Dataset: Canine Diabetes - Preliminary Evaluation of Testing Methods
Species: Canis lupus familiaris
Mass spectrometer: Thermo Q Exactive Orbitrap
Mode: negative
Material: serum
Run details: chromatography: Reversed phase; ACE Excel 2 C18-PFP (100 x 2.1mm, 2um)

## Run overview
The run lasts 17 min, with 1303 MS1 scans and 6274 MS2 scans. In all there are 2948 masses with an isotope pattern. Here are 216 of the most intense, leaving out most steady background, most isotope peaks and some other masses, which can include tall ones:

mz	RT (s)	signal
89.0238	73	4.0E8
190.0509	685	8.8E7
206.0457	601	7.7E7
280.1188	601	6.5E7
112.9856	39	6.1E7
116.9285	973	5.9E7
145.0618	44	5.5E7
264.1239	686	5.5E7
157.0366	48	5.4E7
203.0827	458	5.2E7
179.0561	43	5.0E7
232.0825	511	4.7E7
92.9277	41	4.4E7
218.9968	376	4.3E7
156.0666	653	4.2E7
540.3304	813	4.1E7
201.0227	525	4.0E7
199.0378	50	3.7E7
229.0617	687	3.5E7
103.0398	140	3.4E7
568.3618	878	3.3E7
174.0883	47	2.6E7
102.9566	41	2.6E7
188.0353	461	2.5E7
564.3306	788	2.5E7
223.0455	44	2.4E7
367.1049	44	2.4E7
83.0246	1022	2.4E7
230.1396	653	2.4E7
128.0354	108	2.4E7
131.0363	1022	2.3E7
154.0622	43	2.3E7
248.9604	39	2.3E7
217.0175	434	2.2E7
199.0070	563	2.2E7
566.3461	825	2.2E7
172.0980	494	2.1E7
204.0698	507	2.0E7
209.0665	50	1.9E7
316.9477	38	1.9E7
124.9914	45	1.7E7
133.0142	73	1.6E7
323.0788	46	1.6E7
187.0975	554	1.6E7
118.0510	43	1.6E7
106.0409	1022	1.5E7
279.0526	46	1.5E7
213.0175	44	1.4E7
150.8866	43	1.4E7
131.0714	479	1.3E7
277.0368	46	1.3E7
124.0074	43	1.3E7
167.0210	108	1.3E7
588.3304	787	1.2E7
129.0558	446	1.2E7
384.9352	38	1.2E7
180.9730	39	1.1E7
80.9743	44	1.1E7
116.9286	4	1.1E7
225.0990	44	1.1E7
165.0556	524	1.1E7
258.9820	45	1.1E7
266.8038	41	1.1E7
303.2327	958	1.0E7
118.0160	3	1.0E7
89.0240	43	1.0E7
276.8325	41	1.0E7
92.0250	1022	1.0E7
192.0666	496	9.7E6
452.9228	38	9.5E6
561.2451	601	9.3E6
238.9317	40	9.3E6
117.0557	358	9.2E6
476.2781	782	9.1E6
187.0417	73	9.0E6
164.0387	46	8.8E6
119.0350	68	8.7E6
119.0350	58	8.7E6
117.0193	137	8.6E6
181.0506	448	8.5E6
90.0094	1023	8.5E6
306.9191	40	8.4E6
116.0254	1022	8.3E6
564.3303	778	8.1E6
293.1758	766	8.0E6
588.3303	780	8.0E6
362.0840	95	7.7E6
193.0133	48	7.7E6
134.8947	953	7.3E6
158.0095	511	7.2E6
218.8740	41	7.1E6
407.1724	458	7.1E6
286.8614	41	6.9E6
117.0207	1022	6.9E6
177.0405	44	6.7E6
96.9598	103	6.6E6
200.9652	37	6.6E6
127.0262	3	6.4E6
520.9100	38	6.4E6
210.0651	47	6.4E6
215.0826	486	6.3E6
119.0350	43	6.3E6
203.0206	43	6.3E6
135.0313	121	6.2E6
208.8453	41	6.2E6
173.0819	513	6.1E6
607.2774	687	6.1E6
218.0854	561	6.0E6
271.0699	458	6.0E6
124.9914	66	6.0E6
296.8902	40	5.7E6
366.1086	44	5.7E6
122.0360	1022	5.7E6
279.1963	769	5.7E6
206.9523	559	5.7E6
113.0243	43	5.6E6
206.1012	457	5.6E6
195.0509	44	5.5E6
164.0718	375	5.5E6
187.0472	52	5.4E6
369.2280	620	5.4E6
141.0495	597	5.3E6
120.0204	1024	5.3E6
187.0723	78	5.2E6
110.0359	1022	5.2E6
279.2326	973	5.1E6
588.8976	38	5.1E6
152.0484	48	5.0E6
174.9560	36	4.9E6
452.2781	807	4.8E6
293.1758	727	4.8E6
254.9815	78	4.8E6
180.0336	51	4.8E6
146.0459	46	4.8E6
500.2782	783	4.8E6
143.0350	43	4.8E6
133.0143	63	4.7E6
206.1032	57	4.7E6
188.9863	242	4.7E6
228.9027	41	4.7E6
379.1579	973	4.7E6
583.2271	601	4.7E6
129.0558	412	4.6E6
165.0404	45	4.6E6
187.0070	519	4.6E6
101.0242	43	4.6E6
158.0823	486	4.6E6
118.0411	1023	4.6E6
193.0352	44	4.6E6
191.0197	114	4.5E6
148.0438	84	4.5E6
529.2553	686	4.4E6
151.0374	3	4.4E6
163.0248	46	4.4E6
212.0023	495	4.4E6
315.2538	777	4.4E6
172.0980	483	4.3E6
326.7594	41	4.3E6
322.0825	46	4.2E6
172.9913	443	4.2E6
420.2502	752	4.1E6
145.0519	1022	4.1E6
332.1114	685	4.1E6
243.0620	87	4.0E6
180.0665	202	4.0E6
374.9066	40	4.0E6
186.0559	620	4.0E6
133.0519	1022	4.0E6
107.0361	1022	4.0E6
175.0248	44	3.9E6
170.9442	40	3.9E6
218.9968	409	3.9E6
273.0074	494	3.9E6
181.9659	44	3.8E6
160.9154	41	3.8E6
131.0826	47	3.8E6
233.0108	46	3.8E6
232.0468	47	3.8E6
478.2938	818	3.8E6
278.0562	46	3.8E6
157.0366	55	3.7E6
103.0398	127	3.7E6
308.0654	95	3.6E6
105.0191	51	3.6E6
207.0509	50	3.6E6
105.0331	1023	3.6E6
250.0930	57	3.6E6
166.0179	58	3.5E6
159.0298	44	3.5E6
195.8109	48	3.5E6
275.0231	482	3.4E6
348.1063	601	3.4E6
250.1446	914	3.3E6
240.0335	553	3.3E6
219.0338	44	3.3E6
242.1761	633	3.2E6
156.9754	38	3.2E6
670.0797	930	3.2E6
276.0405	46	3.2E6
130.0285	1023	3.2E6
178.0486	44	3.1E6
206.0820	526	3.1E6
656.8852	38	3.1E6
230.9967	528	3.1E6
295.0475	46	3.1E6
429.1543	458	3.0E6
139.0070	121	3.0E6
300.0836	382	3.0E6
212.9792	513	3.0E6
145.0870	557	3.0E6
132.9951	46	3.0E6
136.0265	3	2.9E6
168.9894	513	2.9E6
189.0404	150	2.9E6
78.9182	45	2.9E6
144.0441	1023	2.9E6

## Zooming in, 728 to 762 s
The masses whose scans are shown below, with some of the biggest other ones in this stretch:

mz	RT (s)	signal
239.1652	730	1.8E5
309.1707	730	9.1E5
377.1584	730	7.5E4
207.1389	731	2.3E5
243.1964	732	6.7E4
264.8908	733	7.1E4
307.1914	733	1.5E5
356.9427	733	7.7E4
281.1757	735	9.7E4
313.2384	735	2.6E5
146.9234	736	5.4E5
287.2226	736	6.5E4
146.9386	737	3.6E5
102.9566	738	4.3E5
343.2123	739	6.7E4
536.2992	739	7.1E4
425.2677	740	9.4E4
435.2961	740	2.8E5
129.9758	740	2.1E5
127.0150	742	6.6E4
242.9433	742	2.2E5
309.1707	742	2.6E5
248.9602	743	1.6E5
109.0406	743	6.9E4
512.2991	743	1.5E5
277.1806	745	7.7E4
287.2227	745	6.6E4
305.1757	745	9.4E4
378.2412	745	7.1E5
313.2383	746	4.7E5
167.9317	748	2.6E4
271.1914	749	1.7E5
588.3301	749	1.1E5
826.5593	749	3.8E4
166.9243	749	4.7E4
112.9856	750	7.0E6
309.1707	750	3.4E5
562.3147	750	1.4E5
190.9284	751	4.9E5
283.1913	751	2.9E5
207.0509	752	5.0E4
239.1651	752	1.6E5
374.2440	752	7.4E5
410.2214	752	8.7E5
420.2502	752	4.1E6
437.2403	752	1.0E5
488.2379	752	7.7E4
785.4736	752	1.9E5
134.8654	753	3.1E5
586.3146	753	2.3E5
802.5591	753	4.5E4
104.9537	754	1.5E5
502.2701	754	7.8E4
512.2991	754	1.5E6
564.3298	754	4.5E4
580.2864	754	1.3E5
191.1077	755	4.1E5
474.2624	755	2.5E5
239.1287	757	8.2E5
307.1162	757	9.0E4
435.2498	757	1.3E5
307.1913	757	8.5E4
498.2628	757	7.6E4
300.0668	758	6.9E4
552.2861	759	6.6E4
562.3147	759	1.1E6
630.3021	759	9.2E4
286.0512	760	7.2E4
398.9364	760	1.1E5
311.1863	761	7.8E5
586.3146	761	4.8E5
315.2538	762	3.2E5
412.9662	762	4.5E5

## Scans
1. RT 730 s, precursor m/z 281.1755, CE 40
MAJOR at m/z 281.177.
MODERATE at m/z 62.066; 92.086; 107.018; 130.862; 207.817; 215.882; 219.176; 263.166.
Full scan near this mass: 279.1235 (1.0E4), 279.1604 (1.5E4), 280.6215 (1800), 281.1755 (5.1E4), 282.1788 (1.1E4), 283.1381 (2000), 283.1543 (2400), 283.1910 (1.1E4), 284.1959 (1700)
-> Ion formula probably C16H25O4-.

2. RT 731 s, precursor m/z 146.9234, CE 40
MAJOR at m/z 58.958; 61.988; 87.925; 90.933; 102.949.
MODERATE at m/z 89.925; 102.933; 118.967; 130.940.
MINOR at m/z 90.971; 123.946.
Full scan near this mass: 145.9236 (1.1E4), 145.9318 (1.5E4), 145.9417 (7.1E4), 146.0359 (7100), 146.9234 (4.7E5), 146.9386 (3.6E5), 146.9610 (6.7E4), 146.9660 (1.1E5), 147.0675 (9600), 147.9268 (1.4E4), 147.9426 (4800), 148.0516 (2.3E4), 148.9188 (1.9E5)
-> Likely inorganic or metal-containing ion. Estimated probability 0.80. The spectrum may be mixed.

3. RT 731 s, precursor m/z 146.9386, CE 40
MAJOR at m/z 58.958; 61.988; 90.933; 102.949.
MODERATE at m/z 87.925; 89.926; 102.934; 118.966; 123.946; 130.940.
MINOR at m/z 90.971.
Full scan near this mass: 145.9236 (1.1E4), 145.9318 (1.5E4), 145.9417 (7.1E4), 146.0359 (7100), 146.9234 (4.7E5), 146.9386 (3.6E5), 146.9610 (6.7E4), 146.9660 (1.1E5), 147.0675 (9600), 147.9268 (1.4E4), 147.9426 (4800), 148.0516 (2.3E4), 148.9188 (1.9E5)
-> Likely inorganic or metal-containing ion. Estimated probability 0.80. The spectrum may be mixed.

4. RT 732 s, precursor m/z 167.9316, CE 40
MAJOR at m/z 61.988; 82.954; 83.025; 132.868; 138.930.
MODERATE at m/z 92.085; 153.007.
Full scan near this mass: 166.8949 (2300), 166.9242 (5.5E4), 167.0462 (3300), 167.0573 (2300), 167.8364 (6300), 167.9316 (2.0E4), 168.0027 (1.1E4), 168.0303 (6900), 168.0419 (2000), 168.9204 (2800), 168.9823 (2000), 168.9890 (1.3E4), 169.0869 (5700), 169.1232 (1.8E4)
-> Likely inorganic or metal-containing ion. Estimated probability 0.80. The spectrum may be mixed.

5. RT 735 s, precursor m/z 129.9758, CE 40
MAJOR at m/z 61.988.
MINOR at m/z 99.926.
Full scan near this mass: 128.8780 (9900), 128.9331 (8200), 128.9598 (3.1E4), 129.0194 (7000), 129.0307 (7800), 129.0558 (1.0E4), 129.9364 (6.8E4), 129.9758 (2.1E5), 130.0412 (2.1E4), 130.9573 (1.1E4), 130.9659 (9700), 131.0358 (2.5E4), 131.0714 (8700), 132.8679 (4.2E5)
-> Likely inorganic or metal-containing ion. Estimated probability 0.80.

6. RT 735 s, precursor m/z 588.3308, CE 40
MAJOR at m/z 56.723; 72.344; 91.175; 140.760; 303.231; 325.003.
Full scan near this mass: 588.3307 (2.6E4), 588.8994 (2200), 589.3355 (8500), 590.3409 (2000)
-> Ion formula probably C29H51NO9P-. This scan alone may not settle the call. Much of the strong signal is not assigned to this ion.

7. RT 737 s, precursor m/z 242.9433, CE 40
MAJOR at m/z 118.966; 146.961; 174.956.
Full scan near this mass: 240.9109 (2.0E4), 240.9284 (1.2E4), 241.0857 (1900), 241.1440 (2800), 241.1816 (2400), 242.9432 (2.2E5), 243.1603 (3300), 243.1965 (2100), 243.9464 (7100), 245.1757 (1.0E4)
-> Likely inorganic or metal-containing ion. This scan alone may not settle the call. Estimated probability 0.78.

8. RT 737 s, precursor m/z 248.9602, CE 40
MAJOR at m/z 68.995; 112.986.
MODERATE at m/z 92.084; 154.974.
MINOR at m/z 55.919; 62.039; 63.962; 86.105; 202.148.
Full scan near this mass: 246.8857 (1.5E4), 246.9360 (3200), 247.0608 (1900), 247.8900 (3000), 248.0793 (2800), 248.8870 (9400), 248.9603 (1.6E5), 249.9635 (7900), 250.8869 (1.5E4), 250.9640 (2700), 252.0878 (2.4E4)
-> Likely inorganic or metal-containing ion. Estimated probability 0.80.

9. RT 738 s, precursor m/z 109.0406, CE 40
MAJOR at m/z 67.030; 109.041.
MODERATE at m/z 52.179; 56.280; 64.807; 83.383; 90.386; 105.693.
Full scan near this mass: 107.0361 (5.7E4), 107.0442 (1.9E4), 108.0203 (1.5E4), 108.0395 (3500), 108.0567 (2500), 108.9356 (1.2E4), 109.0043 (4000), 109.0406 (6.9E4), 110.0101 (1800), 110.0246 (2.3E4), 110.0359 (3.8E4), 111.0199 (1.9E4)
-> C5H5N2O-; most likely C5H6N2O as [M-H]-. No structure assigned. This scan alone may not settle the call. Estimated probability 0.92.
Structure candidates for C5H6N2O [M-H]-, most likely first:
- N-[(Z)-2-cyanoethenyl]acetamide, CC(=O)NC=CC#N 39%
- N-(1-cyanoethenyl)acetamide, C=C(C#N)NC(C)=O 7%
- other 54%
Fragment ions:
- 67.030 C3H3N2- (C2H2O lost)
- 109.041 C5H5N2O- precursor

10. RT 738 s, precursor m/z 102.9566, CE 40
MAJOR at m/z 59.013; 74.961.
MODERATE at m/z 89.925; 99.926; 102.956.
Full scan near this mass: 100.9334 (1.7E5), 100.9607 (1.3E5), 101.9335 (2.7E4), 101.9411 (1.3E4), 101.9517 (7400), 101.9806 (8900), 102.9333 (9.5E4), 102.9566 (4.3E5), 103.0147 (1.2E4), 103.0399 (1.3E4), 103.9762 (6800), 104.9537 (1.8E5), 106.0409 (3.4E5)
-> Likely inorganic or metal-containing ion. This scan alone may not settle the call. Estimated probability 0.78.

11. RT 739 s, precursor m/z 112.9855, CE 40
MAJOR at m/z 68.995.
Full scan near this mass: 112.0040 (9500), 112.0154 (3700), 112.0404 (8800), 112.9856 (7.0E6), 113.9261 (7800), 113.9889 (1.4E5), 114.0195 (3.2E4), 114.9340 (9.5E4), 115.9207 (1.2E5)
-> Likely Trifluoroacetic acid, O=C(O)C(F)(F)F (C2HF3O2, [M-H]-). Estimated probability 0.81. Class: Carboxylic acids and derivatives.
Structure candidates for C2HF3O2 [M-H]-, most likely first:
- Trifluoroacetic acid, O=C(O)C(F)(F)F 81%
- other 19%
Fragment ions:
- 68.995 CF3- (CO2 lost)

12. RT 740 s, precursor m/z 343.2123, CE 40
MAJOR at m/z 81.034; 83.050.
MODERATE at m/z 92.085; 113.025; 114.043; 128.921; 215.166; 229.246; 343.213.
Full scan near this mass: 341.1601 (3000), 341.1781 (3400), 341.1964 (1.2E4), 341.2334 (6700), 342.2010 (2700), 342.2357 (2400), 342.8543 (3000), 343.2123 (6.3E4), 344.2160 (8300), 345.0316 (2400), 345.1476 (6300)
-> C18H31O6-; most likely C18H32O6 as [M-H]-. No structure assigned. Estimated probability 0.96.
Structure candidates for C18H32O6 [M-H]-, most likely first:
- O=C(O)CCCCCCCCCCCOC(=O)CCCCC(=O)O (in silico) 16%
- other 84%
Fragment ions:
- 81.034 C5H5O-
- 83.050 C5H7O-
- 113.025 C5H5O3-
- 215.166 C12H23O3-
- 343.213 C18H31O6- precursor

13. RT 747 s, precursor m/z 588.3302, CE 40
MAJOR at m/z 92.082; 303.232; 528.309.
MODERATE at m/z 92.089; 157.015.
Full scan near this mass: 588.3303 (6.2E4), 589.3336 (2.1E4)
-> [M+HCOO]- of LPC 20:4, C28H50NO7P (rule-based lipid annotation).
Fragment ions:
- 157.015 C6H5O5-
- 303.232 C20H31O2-
- 528.309 C27H47NO7P- (C2H4O2 lost)

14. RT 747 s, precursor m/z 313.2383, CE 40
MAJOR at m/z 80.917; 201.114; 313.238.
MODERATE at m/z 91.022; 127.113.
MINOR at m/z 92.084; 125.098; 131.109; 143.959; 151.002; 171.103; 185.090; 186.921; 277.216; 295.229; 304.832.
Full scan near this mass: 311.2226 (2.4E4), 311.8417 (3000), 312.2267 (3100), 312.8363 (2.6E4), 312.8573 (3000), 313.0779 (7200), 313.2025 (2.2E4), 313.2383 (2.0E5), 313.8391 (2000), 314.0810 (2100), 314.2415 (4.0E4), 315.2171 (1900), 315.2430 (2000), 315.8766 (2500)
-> C18H33O4-; most likely C18H34O4 as [M-H]-. No structure assigned. Estimated probability 0.97.
Fragment ions:
- 125.098 C8H13O-
- 127.113 C8H15O-
- 131.109 C7H15O2-
- 171.103 C9H15O3-
- 201.114 C10H17O4-
- 295.229 C18H31O3- (H2O lost)
- 313.238 C18H33O4- precursor

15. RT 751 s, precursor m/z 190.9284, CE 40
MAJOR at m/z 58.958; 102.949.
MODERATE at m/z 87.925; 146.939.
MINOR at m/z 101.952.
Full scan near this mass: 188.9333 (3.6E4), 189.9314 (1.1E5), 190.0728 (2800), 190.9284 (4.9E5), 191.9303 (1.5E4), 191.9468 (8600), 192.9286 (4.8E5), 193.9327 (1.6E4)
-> Likely inorganic or metal-containing ion. Estimated probability 0.80.

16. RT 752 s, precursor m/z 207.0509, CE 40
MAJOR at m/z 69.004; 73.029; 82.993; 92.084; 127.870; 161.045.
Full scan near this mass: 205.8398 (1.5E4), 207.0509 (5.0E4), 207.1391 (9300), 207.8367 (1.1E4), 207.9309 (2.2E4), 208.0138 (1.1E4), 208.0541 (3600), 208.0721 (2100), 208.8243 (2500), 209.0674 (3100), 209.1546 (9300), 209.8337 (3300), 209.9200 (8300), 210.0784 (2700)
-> Ion formula C7H11O7-; adduct and structure open.

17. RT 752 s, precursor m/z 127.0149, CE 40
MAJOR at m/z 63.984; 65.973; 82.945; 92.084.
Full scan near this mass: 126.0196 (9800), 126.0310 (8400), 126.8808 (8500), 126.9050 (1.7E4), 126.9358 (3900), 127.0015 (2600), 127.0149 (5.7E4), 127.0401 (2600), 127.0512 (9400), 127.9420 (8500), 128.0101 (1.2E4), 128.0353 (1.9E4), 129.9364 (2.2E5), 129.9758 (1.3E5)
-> Ion formula probably C4H3N2O3-. Much of the strong signal is not assigned to this ion.

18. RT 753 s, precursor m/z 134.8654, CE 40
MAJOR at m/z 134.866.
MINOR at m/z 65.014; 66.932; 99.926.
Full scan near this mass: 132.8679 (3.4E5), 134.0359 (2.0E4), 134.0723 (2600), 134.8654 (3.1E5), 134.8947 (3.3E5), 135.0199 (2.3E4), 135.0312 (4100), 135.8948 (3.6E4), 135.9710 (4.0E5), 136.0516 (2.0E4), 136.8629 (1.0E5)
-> Likely inorganic or metal-containing ion. This scan alone may not settle the call. Estimated probability 0.78. The spectrum may be mixed.

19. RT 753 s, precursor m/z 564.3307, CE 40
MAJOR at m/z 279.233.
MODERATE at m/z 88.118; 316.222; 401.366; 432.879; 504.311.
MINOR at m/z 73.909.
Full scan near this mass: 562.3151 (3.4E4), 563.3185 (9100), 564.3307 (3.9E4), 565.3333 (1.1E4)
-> lysophosphatidylcholine; LPC 18:2; C26H50NO7P; [M+HCOO]-.
Fragment ions:
- 279.233 C18H31O2-
- 504.311 C25H47NO7P- (C2H4O2 lost)

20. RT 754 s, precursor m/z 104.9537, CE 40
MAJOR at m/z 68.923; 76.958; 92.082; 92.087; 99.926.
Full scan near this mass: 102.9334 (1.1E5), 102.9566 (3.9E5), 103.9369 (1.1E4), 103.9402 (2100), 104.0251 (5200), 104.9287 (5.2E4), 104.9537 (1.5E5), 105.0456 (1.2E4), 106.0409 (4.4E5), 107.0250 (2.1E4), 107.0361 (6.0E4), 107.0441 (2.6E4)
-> Likely inorganic or metal-containing ion. Estimated probability 0.65.

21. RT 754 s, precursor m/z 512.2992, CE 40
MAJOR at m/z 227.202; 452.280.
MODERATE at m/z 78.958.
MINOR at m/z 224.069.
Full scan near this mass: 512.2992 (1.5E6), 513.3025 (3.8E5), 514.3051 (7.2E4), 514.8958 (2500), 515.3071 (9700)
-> LPC 14:0, C22H46NO7P, [M+HCOO]-; lysophosphatidylcholine by its class-specific fragments.
Fragment ions:
- 78.958 O3P-
- 224.069 C7H15NO5P-
- 227.202 C14H27O2-

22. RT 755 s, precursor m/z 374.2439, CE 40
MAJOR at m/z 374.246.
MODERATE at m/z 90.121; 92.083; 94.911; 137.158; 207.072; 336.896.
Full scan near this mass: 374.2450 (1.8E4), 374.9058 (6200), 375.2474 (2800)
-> Ion formula probably C21H32N3O3-. This ion alone may not settle the call.

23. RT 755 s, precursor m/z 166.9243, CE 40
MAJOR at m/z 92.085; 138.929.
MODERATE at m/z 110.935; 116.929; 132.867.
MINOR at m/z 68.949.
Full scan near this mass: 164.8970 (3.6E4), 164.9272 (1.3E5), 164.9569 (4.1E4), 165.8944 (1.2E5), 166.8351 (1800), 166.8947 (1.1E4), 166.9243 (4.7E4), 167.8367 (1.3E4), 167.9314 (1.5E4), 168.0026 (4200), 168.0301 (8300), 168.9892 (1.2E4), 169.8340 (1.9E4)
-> Likely inorganic or metal-containing ion. This scan alone may not settle the call. Estimated probability 0.78.

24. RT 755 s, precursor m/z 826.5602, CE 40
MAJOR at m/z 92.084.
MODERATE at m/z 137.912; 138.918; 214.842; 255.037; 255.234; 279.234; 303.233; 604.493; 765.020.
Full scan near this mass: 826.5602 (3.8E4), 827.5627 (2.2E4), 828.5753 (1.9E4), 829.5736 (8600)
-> Ion formula probably C45H81NO10P-. Much of the strong signal is not assigned to this ion.

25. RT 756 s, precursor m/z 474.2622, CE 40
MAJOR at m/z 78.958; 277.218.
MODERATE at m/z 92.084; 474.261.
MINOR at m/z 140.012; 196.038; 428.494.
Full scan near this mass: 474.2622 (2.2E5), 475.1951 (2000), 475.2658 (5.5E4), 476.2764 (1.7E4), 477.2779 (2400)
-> Fragments are those of a lysophosphatidylethanolamine. Mass fits LPE 18:3, C23H42NO7P, as [M-H]-. Double-bond position and branching are not determined.
Fragment ions:
- 78.958 O3P-
- 140.012 C2H7NO4P-
- 196.038 C5H11NO5P-
- 277.218 C18H29O2-
- 474.261 C23H41NO7P- precursor

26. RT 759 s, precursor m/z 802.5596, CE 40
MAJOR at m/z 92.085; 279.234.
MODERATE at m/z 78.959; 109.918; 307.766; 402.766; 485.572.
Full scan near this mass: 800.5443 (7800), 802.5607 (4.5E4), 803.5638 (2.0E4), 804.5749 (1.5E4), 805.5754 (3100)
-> Likely the lipid PC 34:2 (C42H80NO8P, [M+HCOO]-). Estimated probability 0.74.
Fragment ions:
- 78.959 O3P-

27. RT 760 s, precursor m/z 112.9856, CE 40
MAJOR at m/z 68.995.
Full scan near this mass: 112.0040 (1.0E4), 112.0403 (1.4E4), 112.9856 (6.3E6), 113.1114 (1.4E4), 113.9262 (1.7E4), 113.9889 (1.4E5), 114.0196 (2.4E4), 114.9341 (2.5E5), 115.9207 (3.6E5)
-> [M-H]- of C2HF3O2; a weak lead is Trifluoroacetic acid, O=C(O)C(F)(F)F or something close to it. Estimated probability 0.51. Class: Carboxylic acids and derivatives.
Structure candidates for C2HF3O2 [M-H]-, most likely first:
- Trifluoroacetic acid, O=C(O)C(F)(F)F 48%
- other 52%
Fragment ions:
- 68.995 CF3- (CO2 lost)

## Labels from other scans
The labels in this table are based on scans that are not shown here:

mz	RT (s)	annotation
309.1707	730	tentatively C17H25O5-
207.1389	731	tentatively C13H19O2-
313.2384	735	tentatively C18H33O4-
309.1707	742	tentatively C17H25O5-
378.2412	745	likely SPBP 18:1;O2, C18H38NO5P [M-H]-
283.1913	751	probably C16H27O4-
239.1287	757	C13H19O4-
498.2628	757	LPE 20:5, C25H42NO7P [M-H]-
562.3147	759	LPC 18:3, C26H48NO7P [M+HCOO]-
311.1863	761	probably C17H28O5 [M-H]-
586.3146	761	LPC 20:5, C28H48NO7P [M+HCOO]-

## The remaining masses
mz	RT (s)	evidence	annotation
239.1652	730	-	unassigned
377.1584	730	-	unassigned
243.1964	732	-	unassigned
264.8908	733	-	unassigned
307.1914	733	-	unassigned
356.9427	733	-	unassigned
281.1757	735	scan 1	tentatively C16H25O4-
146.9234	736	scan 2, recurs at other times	probably an inorganic or metal-containing ion (perhaps background, or a peak's tail)
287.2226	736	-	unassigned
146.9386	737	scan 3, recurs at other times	probably an inorganic or metal-containing ion (perhaps background, or a peak's tail)
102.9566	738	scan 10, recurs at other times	probably an inorganic or metal-containing ion (perhaps background, or a peak's tail)
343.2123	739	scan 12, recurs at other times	probably C18H32O6 [M-H]- (perhaps background, or a peak's tail)
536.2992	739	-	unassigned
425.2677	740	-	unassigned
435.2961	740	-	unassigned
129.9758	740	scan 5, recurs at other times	probably an inorganic or metal-containing ion (perhaps background, or a peak's tail)
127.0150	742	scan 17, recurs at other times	tentatively C4H3N2O3- (the spectrum may be mixed) (perhaps background, or a peak's tail)
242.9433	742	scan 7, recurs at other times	probably an inorganic or metal-containing ion (perhaps background, or a peak's tail)
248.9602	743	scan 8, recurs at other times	probably an inorganic or metal-containing ion (perhaps background, or a peak's tail)
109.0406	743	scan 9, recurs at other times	probably C5H6N2O [M-H]- (perhaps background, or a peak's tail)
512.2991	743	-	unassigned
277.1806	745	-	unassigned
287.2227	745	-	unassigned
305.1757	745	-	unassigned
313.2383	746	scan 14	probably C18H34O4 [M-H]-
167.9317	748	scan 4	probably an inorganic or metal-containing ion
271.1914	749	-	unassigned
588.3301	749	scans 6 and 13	LPC 20:4, C28H50NO7P [M+HCOO]-
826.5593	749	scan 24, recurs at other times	tentatively C45H81NO10P- (the spectrum may be mixed) (perhaps background, or a peak's tail)
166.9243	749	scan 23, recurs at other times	probably an inorganic or metal-containing ion (perhaps background, or a peak's tail)
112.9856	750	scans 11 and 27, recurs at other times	likely Trifluoroacetic acid, C2HF3O2 [M-H]-, usually a lab contaminant (perhaps background, or a peak's tail)
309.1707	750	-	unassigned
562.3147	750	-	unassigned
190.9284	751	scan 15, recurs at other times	probably an inorganic or metal-containing ion (perhaps background, or a peak's tail)
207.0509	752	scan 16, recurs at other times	probably C7H11O7- (perhaps background, or a peak's tail)
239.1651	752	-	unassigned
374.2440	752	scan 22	tentatively C21H32N3O3-, which with 420.2502, 410.2214, 437.2403 and 488.2379 fits [M-H]- of C21H33N3O3
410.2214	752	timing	probably [M+Cl]- of the molecule that gives 374.2440 (tentatively C21H33N3O3)
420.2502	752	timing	probably [M+HCOO]- of the molecule that gives 374.2440 (tentatively C21H33N3O3)
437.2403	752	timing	probably [M+NO3]- of the molecule that gives 374.2440 (tentatively C21H33N3O3)
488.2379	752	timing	probably [M+CF3COO]- of the molecule that gives 374.2440 (tentatively C21H33N3O3)
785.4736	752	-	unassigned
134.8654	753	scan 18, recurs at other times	probably an inorganic or metal-containing ion (perhaps background, or a peak's tail)
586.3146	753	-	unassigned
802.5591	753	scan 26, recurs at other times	likely PC 34:2, C42H80NO8P [M+HCOO]- (perhaps background, or a peak's tail)
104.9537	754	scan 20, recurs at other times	probably an inorganic or metal-containing ion (perhaps background, or a peak's tail)
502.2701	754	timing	probably [M+Cl]- of the molecule that gives 512.2991 (LPC 14:0)
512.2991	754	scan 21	LPC 14:0, C22H46NO7P [M+HCOO]-
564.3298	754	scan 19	LPC 18:2, C26H50NO7P [M+HCOO]-
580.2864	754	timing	probably [M+HCOO+HCOONa]- of the molecule that gives 512.2991 (LPC 14:0)
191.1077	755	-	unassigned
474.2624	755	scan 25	LPE 18:3, C23H42NO7P [M-H]-
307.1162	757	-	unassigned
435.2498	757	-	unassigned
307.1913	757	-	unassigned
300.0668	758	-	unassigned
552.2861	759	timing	probably [M+Cl]- of the molecule that gives 562.3147 (LPC 18:3)
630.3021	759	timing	probably [M+HCOO+HCOONa]- of the molecule that gives 562.3147 (LPC 18:3)
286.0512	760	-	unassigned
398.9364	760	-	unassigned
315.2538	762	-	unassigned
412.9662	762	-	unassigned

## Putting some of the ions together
- At 752 s, 5 masses probably come from one molecule, C21H33N3O3: 374.2440 [M-H]-, 420.2502 [M+HCOO]-, 410.2214 [M+Cl]-, 437.2403 [M+NO3]- and 488.2379 [M+CF3COO]-.
- At 754 s, 3 masses probably come from one molecule, LPC 14:0 (C22H46NO7P): 512.2991 [M+HCOO]-, 502.2701 [M+Cl]- and 580.2864 [M+HCOO+HCOONa]-.
- At 759 s, 3 masses probably come from one molecule, LPC 18:3 (C26H48NO7P): 562.3147 [M+HCOO]-, 552.2861 [M+Cl]- and 630.3021 [M+HCOO+HCOONa]-.